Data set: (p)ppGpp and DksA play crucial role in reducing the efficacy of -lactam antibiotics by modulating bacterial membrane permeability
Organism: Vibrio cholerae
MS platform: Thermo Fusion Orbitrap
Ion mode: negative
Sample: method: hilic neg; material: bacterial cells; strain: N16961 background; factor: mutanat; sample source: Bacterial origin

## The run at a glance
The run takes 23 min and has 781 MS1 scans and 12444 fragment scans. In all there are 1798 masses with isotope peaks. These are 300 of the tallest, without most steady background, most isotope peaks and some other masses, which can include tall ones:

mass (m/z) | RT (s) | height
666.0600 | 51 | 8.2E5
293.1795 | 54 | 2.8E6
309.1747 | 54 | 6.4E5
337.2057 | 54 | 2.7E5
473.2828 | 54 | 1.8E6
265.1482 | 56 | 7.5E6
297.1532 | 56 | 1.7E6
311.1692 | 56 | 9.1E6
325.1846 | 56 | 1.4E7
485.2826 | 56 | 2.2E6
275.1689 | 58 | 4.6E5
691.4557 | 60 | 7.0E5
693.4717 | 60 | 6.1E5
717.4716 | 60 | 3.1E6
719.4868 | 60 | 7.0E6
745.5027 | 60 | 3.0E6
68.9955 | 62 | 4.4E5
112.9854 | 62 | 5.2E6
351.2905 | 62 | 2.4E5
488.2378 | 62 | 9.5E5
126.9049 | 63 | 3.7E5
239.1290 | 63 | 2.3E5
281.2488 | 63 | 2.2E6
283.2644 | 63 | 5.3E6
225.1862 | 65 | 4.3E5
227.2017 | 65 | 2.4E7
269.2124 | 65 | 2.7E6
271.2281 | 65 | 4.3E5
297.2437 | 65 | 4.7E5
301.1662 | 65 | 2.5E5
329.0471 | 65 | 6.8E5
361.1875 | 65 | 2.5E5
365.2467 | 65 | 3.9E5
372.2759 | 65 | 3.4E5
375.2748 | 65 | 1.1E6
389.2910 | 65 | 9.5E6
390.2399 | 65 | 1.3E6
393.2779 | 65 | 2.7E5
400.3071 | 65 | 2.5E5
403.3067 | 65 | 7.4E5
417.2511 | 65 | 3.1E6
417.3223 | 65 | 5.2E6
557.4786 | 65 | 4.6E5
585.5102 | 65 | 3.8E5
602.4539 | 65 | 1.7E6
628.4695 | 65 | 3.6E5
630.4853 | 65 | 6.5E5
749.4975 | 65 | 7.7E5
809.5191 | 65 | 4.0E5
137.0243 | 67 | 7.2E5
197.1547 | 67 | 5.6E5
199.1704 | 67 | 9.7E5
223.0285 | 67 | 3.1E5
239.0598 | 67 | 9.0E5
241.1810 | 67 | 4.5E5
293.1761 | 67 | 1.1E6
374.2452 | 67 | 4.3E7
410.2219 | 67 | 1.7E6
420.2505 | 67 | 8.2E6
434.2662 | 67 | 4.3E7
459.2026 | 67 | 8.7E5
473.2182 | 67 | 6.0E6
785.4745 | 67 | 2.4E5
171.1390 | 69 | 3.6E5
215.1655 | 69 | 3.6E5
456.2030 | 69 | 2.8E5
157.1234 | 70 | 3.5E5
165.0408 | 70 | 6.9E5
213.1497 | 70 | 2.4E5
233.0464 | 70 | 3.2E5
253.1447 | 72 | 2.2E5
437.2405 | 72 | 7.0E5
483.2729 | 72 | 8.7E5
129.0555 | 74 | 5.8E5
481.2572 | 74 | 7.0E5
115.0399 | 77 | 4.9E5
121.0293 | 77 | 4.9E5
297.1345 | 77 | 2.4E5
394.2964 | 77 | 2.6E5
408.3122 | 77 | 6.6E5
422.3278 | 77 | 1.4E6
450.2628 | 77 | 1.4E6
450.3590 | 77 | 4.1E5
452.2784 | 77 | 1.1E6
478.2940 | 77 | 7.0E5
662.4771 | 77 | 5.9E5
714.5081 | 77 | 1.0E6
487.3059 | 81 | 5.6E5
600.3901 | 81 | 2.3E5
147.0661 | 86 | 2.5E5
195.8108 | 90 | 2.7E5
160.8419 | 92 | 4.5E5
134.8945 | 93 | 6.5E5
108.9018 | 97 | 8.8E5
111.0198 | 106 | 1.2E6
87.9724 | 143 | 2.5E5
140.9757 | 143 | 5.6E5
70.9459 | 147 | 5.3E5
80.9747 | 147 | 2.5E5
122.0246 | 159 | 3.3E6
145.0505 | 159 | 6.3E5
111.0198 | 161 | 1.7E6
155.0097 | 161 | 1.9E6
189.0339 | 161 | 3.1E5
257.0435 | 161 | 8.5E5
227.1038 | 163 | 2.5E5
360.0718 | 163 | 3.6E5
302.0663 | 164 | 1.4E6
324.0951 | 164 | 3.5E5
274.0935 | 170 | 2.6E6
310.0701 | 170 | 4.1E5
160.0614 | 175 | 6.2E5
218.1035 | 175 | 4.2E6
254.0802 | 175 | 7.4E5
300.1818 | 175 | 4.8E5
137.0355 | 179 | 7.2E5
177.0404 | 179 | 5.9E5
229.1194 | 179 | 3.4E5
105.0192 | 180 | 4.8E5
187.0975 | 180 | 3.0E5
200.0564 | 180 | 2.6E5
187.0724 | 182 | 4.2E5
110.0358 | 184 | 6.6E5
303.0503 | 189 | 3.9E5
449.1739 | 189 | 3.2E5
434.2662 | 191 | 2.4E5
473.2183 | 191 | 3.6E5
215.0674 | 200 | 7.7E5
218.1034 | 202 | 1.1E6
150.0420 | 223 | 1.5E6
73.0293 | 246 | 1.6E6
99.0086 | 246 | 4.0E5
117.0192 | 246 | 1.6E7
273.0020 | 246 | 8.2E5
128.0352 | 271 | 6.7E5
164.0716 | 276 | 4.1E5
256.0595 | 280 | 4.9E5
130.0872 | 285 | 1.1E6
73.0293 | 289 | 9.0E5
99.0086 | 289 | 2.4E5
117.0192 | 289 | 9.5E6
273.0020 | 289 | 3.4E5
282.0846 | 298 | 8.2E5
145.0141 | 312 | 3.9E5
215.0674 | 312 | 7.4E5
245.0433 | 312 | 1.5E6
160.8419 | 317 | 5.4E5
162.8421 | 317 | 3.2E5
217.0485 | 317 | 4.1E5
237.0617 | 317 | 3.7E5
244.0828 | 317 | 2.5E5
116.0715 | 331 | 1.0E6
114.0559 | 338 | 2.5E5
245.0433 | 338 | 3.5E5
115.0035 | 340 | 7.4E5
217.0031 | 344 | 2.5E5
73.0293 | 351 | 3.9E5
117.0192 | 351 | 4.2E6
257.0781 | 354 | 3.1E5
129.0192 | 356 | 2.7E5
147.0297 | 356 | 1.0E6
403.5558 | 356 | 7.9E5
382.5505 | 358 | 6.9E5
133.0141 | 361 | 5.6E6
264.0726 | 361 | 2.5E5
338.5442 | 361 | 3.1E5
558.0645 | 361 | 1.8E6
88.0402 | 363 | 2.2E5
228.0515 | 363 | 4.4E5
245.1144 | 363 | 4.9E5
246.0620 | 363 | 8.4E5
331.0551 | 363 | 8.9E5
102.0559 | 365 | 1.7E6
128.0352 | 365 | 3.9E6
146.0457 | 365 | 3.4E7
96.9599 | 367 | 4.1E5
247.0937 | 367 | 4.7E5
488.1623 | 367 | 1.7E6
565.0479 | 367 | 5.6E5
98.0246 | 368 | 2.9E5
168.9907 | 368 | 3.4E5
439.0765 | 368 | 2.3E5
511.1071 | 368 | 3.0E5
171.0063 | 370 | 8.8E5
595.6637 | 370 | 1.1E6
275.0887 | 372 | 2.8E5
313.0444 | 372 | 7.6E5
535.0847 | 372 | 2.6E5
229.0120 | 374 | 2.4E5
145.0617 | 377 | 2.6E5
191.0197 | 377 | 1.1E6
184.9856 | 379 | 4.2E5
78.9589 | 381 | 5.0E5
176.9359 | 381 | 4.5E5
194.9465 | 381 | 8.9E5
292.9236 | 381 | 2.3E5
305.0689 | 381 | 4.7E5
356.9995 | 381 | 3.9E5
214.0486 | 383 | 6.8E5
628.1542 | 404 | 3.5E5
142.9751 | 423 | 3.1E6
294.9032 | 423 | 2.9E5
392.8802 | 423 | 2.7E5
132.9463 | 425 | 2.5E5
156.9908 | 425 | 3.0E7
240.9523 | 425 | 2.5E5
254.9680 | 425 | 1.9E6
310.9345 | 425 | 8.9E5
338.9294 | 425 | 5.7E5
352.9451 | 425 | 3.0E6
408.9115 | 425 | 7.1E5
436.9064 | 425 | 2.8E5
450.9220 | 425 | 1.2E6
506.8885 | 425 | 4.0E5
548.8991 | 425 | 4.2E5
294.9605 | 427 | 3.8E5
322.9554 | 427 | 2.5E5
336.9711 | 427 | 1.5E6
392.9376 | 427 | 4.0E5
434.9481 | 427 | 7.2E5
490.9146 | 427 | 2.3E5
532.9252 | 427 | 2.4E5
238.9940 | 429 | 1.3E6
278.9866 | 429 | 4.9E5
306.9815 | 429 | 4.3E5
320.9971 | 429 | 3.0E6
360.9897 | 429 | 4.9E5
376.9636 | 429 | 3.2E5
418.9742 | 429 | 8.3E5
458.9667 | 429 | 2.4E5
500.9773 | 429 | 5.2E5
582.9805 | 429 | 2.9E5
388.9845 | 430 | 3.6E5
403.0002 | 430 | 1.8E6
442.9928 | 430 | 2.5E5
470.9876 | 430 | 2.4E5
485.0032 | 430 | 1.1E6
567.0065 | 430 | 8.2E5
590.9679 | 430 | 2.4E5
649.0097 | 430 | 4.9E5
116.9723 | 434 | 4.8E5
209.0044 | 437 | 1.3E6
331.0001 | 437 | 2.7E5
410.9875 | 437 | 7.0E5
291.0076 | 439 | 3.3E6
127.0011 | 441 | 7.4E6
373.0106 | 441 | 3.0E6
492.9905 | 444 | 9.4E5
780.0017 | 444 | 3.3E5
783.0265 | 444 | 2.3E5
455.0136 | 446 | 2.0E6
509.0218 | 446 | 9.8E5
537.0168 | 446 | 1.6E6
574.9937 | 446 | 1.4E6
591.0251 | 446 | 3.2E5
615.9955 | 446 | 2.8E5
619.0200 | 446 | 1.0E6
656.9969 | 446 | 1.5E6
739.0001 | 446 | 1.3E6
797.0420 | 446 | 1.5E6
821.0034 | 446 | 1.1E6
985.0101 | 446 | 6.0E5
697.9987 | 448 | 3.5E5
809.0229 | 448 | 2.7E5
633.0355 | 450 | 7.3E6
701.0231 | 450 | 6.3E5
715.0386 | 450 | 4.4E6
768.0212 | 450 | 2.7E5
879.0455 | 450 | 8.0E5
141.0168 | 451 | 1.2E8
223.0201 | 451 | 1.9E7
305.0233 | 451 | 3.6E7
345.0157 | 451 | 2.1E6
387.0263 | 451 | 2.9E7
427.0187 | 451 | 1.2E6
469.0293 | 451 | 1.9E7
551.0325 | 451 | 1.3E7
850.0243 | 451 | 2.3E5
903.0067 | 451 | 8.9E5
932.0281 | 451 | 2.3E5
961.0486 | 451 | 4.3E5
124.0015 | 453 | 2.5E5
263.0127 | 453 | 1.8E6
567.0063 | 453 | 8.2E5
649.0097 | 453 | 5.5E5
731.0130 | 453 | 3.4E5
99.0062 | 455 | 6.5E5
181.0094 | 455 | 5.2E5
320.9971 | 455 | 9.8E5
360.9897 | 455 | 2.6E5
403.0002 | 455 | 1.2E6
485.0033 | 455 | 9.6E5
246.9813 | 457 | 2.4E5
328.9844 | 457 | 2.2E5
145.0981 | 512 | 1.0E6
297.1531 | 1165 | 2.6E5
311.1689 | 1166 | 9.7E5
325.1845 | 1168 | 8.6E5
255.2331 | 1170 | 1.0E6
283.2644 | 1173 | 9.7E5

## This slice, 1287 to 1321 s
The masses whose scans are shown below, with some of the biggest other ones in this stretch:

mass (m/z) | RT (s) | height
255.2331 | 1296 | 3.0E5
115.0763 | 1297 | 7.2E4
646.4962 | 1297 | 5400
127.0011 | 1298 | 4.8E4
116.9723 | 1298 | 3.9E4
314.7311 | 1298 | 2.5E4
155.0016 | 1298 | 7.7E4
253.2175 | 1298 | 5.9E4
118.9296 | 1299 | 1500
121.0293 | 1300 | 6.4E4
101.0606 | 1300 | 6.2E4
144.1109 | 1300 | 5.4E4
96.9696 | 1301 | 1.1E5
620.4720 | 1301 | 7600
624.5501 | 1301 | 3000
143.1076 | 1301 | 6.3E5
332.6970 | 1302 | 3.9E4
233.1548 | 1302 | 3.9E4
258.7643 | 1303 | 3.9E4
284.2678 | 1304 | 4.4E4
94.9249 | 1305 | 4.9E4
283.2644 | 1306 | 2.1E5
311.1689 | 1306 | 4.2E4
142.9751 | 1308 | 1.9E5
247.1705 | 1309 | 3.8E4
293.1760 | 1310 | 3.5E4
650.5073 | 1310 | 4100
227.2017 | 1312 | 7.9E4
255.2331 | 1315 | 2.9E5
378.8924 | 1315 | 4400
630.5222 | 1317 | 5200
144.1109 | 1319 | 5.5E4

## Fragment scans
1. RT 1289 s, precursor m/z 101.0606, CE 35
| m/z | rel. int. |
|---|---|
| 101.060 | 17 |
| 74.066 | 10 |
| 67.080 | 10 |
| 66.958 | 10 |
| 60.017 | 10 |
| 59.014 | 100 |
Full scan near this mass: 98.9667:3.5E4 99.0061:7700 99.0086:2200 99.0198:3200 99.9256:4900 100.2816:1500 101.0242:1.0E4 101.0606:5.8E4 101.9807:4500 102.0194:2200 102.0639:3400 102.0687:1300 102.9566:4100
Ion formula probably C5H9O2-. Estimated probability 0.54.
Peak assignments:
59.014 C2H3O2- (loss of C3H6)
101.060 C5H9O2- precursor

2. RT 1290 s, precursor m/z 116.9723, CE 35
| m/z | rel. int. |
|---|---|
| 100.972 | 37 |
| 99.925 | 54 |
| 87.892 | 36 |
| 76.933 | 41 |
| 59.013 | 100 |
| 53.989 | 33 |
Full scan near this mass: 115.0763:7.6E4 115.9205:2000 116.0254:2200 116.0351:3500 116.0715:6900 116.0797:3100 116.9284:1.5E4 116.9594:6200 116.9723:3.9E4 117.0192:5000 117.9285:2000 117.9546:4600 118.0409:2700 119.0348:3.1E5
Reads as inorganic or metal-containing ion. Estimated probability 0.65.

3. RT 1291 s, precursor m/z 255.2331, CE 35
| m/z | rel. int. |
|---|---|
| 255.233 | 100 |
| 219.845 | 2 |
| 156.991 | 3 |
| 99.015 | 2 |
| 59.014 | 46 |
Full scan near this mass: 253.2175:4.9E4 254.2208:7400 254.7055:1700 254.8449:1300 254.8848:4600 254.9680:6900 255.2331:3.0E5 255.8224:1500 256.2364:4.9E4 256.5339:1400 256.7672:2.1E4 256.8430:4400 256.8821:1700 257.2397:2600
Tentatively Palmitic acid, CCCCCCCCCCCCCCCC(=O)O or a related isomer (C16H32O2, [M-H]-). Estimated probability 0.54.
Ranked candidates for C16H32O2 [M-H]-:
Palmitic acid, CCCCCCCCCCCCCCCC(=O)O 27%
other 73%
Peak assignments:
59.014 C2H3O2-
255.233 C16H31O2- precursor

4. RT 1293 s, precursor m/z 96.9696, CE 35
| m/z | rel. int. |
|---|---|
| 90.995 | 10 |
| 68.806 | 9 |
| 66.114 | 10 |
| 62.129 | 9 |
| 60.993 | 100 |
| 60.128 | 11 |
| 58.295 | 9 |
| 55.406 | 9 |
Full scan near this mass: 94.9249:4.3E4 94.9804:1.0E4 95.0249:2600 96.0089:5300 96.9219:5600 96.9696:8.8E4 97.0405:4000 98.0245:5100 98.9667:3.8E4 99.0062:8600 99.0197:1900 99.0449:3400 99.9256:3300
Ion formula probably CH2ClO3-. This scan alone may not settle the call. Estimated probability 0.88.
Ranked candidates:
Carbonic acid, O=C(O)O as [M+Cl]- 20%
chloromethanetriol, OC(O)(O)Cl as [M-H]- 5%
other 75%
Peak assignments:
60.993 CHO3- (loss of HCl)

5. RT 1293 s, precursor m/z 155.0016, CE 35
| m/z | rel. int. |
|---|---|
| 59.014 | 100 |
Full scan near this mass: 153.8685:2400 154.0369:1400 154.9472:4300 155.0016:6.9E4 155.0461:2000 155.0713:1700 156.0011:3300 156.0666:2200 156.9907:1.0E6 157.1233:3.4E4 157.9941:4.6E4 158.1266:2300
Ion formula probably C3H7O5S-. The call may need more than this one scan. Estimated probability 0.81.
Ranked candidates for C3H8O5S [M-H]-:
LLQ, O=S(=O)(O)CC(O)CO 45%
2,2-dihydroxypropane-1-sulfonic acid, CC(O)(O)CS(=O)(=O)O 3%
other 52%
Peak assignments:
59.014 C2H3O2- (loss of CH4O3S)

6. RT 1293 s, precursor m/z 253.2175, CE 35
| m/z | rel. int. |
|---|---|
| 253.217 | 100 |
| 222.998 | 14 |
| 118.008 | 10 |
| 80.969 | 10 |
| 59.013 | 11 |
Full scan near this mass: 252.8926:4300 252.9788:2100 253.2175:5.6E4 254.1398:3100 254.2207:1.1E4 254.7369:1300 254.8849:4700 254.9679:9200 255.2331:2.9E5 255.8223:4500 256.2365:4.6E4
Ion formula probably C16H29O2-. This scan alone may not settle the call.

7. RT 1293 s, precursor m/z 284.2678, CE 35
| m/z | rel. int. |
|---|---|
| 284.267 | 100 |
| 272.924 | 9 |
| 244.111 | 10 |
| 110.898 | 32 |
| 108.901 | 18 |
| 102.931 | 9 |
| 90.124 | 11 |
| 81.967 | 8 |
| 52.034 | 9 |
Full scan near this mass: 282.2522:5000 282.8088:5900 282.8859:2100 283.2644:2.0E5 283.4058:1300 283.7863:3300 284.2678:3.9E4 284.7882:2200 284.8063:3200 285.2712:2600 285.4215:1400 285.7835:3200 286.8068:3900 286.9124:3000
Ion formula C18H35O2-; adduct and structure open. The selected precursor is its M+1 isotope peak.

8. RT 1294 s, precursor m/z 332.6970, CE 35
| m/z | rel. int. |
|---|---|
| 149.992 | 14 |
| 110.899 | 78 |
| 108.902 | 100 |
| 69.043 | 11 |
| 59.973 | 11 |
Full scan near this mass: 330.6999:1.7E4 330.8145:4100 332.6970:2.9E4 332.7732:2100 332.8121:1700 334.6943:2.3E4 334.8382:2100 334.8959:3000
Reads as inorganic or metal-containing ion. Estimated probability 0.65.

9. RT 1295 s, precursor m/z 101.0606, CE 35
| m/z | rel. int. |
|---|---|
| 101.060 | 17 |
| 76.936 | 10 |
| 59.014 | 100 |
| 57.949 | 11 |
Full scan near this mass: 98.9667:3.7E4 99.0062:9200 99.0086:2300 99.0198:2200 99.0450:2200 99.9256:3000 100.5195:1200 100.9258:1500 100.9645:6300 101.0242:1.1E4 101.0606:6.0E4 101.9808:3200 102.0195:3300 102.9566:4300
Ion formula probably C5H9O2-. Estimated probability 0.74.
Peak assignments:
59.014 C2H3O2- (loss of C3H6)
101.060 C5H9O2- precursor

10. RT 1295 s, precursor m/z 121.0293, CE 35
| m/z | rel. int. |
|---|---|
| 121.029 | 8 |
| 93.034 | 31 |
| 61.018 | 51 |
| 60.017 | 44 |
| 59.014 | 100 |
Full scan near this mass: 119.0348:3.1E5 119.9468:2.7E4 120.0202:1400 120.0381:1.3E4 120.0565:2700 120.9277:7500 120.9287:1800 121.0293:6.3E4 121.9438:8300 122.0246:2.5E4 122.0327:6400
Ion C7H5O2-, likely [M-H]- of C7H6O2; structure open.

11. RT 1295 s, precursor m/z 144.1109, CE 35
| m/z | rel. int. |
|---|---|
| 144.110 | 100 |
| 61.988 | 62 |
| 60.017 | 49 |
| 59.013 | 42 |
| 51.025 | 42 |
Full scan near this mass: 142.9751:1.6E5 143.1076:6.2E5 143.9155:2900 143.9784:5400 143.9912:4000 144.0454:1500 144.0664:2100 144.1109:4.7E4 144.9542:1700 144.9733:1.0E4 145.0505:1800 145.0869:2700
Ion formula probably C8H15O2-. The selected precursor is its M+1 isotope peak.

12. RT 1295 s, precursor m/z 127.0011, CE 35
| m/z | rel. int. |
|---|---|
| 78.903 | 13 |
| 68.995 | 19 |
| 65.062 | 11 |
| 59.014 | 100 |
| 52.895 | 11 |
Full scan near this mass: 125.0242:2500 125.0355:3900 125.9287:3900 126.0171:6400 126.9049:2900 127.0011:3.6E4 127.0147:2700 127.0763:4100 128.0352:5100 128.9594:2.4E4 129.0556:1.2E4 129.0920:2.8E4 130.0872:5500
Ion formula probably C3H2F3O2-. This scan alone may not settle the call. Much of the strong signal is not assigned to this ion.

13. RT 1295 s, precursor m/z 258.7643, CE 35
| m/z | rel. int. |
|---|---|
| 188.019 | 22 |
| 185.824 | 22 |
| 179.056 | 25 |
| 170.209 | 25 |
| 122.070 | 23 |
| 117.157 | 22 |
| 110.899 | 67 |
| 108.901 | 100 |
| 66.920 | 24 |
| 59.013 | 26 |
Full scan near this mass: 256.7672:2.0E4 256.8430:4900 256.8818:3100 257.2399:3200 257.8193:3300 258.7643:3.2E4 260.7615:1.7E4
Reads as inorganic or metal-containing ion. This scan alone may not settle the call. Estimated probability 0.78.

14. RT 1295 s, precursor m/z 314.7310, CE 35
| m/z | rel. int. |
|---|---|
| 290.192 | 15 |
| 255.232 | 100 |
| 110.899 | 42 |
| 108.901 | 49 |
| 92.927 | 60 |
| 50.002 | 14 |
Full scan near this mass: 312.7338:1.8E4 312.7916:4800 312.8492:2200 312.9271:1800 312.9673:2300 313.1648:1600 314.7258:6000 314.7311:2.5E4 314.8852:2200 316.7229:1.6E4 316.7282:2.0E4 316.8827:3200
Reads as inorganic or metal-containing ion. Estimated probability 0.80.

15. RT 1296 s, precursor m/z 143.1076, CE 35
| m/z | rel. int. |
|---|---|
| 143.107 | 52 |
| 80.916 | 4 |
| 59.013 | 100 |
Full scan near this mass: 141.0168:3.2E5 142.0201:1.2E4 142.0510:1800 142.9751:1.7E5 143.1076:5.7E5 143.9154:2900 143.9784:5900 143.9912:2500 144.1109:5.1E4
Ion C8H15O2-, likely [M-H]- of C8H16O2; structure open. Estimated probability 0.78.
Ranked candidates for C8H16O2 [M-H]-:
Hexyl acetate, CCCCCCOC(C)=O 25%
other 75%
Peak assignments:
59.013 C2H3O2- (loss of C6H12)
143.107 C8H15O2- precursor

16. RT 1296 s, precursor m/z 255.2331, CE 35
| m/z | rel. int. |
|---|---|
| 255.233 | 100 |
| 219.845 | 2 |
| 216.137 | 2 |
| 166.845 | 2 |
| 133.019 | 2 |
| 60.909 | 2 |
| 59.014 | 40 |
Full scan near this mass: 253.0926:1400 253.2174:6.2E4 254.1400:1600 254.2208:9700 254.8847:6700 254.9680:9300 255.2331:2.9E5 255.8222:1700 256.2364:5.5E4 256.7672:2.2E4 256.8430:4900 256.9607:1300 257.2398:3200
Ion formula probably C16H31O2-. Estimated probability 0.88.
Ranked candidates for C16H32O2 [M-H]-:
tetradecan-2-yl acetate, CCCCCCCCCCCCC(C)OC(C)=O 10%
tetradecan-6-yl acetate, CCCCCCCCC(CCCCC)OC(C)=O 7%
Tetradecyl acetate, CCCCCCCCCCCCCCOC(C)=O 7%
tetradecan-7-yl acetate, CCCCCCCC(CCCCCC)OC(C)=O 7%
other 69%
Peak assignments:
59.014 C2H3O2-
255.233 C16H31O2- precursor

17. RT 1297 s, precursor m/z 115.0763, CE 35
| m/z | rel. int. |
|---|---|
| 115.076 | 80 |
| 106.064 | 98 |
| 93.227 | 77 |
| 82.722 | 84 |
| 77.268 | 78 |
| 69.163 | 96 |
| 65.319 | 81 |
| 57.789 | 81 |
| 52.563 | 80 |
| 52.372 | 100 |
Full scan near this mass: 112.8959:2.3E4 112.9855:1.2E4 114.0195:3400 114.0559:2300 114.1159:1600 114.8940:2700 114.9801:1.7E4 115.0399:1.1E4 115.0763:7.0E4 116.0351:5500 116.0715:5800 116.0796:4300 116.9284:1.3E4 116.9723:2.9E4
Ion formula probably C6H11O2-. This scan alone may not settle the call. Much of the strong signal is not assigned to this ion.

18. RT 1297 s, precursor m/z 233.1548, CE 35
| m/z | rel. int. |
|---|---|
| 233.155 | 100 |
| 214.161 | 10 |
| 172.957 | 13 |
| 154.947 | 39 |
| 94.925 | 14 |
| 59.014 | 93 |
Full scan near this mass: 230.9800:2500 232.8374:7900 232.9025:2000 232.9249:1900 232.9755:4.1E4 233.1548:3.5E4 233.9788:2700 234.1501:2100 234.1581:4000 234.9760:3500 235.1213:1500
Ion formula C15H21O2-; adduct and structure open. Estimated probability 0.95.
Peak assignments:
59.014 C2H3O2-
233.155 C15H21O2- precursor

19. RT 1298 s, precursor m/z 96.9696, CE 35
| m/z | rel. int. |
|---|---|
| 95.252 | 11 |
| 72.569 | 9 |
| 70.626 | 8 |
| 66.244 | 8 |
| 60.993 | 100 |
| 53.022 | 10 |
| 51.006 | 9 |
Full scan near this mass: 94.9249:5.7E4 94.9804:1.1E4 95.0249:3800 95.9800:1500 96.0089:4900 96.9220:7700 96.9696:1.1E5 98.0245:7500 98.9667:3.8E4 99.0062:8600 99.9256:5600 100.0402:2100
Ion formula probably CH2ClO3-. This scan alone may not settle the call. Estimated probability 0.88.
Ranked candidates:
Carbonic acid, O=C(O)O as [M+Cl]- 20%
chloromethanetriol, OC(O)(O)Cl as [M-H]- 6%
other 74%
Peak assignments:
60.993 CHO3- (loss of HCl)

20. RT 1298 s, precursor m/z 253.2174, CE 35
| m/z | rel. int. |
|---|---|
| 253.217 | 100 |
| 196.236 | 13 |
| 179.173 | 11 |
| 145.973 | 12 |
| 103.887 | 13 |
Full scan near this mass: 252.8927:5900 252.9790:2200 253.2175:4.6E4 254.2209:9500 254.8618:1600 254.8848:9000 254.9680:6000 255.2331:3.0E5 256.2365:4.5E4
Ion formula probably C16H29O2-.

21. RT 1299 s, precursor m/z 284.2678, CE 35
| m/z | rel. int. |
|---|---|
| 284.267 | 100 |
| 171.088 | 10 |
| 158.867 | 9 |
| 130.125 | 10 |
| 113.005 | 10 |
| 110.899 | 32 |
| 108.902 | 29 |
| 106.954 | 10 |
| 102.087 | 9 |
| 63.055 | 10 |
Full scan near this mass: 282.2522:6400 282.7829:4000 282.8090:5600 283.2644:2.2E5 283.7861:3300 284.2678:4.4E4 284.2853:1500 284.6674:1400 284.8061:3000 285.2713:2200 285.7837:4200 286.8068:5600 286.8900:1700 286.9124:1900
Ion formula C18H35O2-; adduct and structure open. The selected precursor is its M+1 isotope peak.

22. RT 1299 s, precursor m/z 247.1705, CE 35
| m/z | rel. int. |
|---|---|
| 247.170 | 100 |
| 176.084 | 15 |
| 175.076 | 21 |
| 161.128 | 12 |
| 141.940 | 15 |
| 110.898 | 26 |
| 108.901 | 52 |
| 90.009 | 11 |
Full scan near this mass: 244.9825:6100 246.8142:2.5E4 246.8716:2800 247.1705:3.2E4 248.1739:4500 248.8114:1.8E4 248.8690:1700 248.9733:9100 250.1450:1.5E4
Ion formula C16H23O2-; adduct and structure open. This scan alone may not settle the call.

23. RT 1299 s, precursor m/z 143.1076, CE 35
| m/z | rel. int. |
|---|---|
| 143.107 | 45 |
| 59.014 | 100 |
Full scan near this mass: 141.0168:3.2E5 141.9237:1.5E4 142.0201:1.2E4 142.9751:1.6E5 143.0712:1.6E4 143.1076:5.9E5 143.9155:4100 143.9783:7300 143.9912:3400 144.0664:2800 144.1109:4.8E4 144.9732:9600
Ion C8H15O2-, likely [M-H]- of C8H16O2; structure open. Estimated probability 0.92.
Ranked candidates for C8H16O2 [M-H]-:
Hexyl acetate, CCCCCCOC(C)=O 25%
other 75%
Peak assignments:
59.014 C2H3O2- (loss of C6H12)
143.107 C8H15O2- precursor

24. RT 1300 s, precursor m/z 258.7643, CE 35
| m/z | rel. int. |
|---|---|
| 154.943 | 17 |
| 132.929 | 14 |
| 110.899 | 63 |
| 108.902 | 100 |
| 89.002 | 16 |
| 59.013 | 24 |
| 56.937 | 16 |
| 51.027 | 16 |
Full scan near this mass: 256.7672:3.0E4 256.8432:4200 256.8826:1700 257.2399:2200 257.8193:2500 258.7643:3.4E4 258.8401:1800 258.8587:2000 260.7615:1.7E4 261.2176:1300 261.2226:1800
Reads as inorganic or metal-containing ion. This scan alone may not settle the call. Estimated probability 0.78.

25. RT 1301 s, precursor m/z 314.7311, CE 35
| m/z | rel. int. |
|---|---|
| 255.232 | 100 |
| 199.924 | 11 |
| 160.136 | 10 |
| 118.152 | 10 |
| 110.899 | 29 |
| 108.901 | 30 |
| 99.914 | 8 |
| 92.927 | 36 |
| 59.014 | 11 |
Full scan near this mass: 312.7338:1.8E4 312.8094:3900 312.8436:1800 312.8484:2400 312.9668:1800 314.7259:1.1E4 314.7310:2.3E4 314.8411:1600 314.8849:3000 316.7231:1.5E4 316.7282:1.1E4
Reads as inorganic or metal-containing ion. Estimated probability 0.80.

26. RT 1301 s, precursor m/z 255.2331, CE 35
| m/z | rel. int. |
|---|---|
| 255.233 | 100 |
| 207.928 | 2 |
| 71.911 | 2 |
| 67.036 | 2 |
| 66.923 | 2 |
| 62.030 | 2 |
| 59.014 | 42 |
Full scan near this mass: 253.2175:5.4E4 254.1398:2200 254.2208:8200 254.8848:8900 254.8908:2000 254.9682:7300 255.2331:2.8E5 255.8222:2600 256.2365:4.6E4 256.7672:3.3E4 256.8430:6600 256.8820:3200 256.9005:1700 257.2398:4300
Ion formula C16H31O2-; adduct and structure open. Estimated probability 0.95.
Ranked candidates for C16H32O2 [M-H]-:
tetradecan-2-yl acetate, CCCCCCCCCCCCC(C)OC(C)=O 9%
tetradecan-6-yl acetate, CCCCCCCCC(CCCCC)OC(C)=O 6%
tetradecan-7-yl acetate, CCCCCCCC(CCCCCC)OC(C)=O 6%
other 79%
Peak assignments:
59.014 C2H3O2-
255.233 C16H31O2- precursor

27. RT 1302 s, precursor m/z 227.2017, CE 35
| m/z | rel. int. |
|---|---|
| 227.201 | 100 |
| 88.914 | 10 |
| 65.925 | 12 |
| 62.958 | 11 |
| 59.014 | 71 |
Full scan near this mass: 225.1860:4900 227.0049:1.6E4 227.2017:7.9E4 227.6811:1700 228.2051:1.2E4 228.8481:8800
Ion formula C14H27O2-; adduct and structure open. Estimated probability 1.00.
Peak assignments:
59.014 C2H3O2-
227.201 C14H27O2- precursor

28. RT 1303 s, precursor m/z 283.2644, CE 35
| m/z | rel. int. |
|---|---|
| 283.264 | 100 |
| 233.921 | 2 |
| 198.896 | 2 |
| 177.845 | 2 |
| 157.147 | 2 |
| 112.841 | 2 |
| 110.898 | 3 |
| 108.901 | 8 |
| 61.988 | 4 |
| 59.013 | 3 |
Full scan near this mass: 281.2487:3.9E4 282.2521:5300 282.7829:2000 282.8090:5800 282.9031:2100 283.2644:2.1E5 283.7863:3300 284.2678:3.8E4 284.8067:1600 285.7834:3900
Ion formula probably C18H35O2-.

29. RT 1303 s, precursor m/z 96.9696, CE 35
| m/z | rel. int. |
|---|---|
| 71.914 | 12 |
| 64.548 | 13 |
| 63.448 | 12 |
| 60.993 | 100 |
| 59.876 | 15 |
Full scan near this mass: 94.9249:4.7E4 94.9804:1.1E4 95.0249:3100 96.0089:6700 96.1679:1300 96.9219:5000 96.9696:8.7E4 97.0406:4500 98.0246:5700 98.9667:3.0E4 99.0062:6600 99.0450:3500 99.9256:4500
Ion formula probably CH2ClO3-. This scan alone may not settle the call. Estimated probability 0.88.
Ranked candidates:
Carbonic acid, O=C(O)O as [M+Cl]- 20%
chloromethanetriol, OC(O)(O)Cl as [M-H]- 5%
other 75%
Peak assignments:
60.993 CHO3- (loss of HCl)

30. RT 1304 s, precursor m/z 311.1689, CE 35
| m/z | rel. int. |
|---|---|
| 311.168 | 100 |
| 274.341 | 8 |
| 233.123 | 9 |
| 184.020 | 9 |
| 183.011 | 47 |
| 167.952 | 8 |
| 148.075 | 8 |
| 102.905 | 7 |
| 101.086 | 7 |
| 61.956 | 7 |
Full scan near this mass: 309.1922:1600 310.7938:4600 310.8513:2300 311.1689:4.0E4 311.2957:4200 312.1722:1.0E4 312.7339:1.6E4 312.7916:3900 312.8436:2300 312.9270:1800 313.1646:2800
Ion formula C17H27O3S-; adduct and structure open. This scan alone may not settle the call.

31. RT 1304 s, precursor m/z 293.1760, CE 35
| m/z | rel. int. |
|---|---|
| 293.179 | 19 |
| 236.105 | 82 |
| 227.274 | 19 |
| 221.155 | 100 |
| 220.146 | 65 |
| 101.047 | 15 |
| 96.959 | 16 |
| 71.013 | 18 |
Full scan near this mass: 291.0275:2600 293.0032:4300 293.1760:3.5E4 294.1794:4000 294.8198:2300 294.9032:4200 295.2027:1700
Ion formula C17H25O4-; adduct and structure open. Estimated probability 1.00.
Peak assignments:
71.013 C3H3O2-
220.146 C14H20O2-•
221.155 C14H21O2- (loss of C3H4O2)
236.105 C13H16O4-•

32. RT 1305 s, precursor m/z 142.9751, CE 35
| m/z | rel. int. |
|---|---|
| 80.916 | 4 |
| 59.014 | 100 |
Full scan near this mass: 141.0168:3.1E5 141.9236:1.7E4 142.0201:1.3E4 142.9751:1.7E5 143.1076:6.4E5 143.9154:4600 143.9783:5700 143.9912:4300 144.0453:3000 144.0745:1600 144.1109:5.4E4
Ion formula probably C2H4ClO5-. This ion alone may not settle the call. Estimated probability 0.81. The spectrum may be mixed.

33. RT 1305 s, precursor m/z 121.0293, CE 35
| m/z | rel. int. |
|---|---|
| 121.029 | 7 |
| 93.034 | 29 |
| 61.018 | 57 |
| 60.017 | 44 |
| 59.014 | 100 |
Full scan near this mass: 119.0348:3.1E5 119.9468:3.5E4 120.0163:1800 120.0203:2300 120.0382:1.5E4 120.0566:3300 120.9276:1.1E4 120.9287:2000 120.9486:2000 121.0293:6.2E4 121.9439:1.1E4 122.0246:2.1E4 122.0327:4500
Ion C7H5O2-, likely [M-H]- of C7H6O2; structure open.

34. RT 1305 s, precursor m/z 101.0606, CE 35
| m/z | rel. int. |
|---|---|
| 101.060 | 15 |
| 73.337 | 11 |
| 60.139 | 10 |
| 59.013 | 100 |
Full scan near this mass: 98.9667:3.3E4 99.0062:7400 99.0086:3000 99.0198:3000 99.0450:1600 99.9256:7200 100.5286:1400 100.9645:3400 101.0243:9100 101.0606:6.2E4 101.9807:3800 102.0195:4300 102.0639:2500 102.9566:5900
Ion C5H9O2-, likely [M-H]- of C5H10O2; structure open. This scan alone may not settle the call. Estimated probability 0.82.
Peak assignments:
59.013 C2H3O2- (loss of C3H6)
101.060 C5H9O2- precursor

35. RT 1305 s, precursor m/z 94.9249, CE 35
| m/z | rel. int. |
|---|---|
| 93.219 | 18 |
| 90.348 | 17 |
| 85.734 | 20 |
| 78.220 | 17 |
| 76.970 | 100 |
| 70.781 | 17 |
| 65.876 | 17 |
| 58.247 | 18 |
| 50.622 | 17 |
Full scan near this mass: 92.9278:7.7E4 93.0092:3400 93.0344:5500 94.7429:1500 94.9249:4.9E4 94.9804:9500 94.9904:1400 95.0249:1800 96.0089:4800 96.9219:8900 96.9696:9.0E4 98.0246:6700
Reads as inorganic or metal-containing ion. This scan alone may not settle the call. Estimated probability 0.78.

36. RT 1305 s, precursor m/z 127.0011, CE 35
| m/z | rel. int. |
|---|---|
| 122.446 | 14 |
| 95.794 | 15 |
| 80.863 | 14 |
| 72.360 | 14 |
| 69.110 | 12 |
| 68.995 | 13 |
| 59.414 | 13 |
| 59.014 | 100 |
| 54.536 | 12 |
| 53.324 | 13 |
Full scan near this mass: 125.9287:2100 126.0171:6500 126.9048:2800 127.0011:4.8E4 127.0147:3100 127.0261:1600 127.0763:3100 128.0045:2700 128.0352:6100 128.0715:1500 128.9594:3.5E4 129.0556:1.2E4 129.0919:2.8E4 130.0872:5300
Ion formula probably C3H2F3O2-. This scan alone may not settle the call. Much of the strong signal is not assigned to this ion.

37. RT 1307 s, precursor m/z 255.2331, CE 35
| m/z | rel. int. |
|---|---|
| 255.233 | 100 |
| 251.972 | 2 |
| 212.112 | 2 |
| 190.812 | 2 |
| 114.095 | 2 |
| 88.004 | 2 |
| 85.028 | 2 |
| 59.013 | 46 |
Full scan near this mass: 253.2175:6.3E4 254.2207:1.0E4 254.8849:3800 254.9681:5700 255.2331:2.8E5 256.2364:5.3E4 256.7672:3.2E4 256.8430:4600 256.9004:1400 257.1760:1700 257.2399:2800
Ion C16H31O2-, likely [M-H]- of C16H32O2; structure open. Estimated probability 0.95.
Ranked candidates for C16H32O2 [M-H]-:
Tetradecyl acetate, CCCCCCCCCCCCCCOC(C)=O 14%
tetradecan-7-yl acetate, CCCCCCCC(CCCCCC)OC(C)=O 5%
tetradecan-6-yl acetate, CCCCCCCCC(CCCCC)OC(C)=O 5%
tetradecan-2-yl acetate, CCCCCCCCCCCCC(C)OC(C)=O 5%
other 71%
Peak assignments:
59.013 C2H3O2-
85.028 C4H5O2-
255.233 C16H31O2- precursor

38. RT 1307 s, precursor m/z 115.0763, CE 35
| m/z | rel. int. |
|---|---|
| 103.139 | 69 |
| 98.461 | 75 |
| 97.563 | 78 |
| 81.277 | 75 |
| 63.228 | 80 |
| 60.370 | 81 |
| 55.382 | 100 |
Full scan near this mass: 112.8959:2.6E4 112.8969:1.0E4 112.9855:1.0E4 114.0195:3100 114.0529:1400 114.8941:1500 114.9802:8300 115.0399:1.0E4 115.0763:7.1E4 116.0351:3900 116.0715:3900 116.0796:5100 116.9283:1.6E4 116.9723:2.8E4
Ion formula probably C6H11O2-. This scan alone may not settle the call. Much of the strong signal is not assigned to this ion.

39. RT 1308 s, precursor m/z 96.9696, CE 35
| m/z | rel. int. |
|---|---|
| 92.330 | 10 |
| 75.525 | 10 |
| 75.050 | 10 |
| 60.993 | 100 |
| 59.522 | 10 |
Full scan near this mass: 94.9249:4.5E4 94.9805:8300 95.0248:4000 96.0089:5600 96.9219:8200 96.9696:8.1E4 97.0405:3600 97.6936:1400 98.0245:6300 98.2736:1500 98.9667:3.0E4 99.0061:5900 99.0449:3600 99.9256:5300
Ion formula probably CH2ClO3-. This scan alone may not settle the call. Estimated probability 0.88.
Ranked candidates:
Carbonic acid, O=C(O)O as [M+Cl]- 20%
chloromethanetriol, OC(O)(O)Cl as [M-H]- 5%
other 75%
Peak assignments:
60.993 CHO3- (loss of HCl)

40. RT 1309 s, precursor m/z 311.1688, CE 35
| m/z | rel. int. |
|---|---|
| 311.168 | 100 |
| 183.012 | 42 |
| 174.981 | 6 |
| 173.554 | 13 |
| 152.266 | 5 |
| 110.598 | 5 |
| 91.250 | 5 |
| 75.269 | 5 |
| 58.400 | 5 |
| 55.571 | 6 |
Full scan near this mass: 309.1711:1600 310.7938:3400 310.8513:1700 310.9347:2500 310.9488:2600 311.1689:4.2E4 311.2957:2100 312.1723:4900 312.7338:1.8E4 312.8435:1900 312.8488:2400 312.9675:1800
Ion formula C17H27O3S-; adduct and structure open. This scan alone may not settle the call.

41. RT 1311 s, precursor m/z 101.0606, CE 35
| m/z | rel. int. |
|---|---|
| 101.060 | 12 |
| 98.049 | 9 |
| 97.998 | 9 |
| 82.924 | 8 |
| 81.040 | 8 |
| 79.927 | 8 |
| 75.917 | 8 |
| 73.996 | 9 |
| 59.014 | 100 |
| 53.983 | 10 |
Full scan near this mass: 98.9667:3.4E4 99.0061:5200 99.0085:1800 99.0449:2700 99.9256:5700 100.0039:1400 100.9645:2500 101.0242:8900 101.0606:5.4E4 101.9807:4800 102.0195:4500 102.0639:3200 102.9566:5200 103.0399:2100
Ion C5H9O2-, likely [M-H]- of C5H10O2; structure open. This scan alone may not settle the call. Estimated probability 0.76.
Peak assignments:
59.014 C2H3O2- (loss of C3H6)
101.060 C5H9O2- precursor

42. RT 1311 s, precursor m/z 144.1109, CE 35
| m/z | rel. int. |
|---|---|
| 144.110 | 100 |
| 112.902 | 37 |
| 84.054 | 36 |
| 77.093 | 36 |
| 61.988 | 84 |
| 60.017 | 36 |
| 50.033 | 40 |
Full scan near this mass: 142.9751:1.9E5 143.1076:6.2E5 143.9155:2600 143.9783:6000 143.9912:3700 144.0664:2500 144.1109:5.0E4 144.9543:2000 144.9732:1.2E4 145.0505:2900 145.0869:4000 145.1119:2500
Ion formula probably C8H15O2-. The selected precursor is its M+1 isotope peak.

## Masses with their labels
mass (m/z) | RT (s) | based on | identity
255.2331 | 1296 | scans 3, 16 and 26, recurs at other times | tentatively Palmitic acid or an isomer, C16H32O2 [M-H]- (perhaps background, or a peak's tail)
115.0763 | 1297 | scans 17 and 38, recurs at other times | tentatively C6H11O2- (the spectrum may be mixed) (perhaps background, or a peak's tail)
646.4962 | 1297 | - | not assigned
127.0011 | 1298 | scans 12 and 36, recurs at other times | tentatively C3H2F3O2- (the spectrum may be mixed) (perhaps background, or a peak's tail)
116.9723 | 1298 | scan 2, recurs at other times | probably an inorganic or metal-containing ion (perhaps background, or a peak's tail)
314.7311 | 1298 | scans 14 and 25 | probably an inorganic or metal-containing ion
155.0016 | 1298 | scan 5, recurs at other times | tentatively C3H7O5S- (perhaps background, or a peak's tail)
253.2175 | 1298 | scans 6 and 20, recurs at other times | tentatively C16H29O2- (perhaps background, or a peak's tail)
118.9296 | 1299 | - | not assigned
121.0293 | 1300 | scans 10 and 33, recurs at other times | probably C7H6O2 [M-H]- (perhaps background, or a peak's tail)
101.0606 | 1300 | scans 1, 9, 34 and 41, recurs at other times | probably C5H10O2 [M-H]- (perhaps background, or a peak's tail)
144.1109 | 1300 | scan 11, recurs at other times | perhaps an isotope peak of C8H15O2- (perhaps background, or a peak's tail)
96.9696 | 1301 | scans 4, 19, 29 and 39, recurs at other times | tentatively CH2ClO3- (perhaps background, or a peak's tail)
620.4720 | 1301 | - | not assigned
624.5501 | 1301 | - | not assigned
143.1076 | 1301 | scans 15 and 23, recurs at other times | probably C8H16O2 [M-H]- (perhaps background, or a peak's tail)
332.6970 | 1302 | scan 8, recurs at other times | probably an inorganic or metal-containing ion (perhaps background, or a peak's tail)
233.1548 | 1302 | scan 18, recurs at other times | C15H21O2- (perhaps background, or a peak's tail)
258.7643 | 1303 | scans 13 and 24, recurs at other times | probably an inorganic or metal-containing ion (perhaps background, or a peak's tail)
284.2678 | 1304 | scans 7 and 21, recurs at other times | perhaps an isotope peak of C18H35O2- (perhaps background, or a peak's tail)
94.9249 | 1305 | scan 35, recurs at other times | probably an inorganic or metal-containing ion (perhaps background, or a peak's tail)
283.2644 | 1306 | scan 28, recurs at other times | tentatively C18H35O2- (perhaps background, or a peak's tail)
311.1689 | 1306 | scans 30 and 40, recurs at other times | probably C17H27O3S- (perhaps background, or a peak's tail)
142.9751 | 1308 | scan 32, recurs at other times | tentatively C2H4ClO5- (the spectrum may be mixed) (perhaps background, or a peak's tail)
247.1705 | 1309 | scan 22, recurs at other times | probably C16H23O2- (perhaps background, or a peak's tail)
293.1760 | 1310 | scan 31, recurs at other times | C17H25O4- (perhaps background, or a peak's tail)
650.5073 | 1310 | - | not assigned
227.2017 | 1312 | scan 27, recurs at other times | C14H27O2- (perhaps background, or a peak's tail)
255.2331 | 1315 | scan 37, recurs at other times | probably C16H32O2 [M-H]- (perhaps background, or a peak's tail)
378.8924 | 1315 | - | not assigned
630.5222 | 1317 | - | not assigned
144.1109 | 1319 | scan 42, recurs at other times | perhaps an isotope peak of C8H15O2- (perhaps background, or a peak's tail)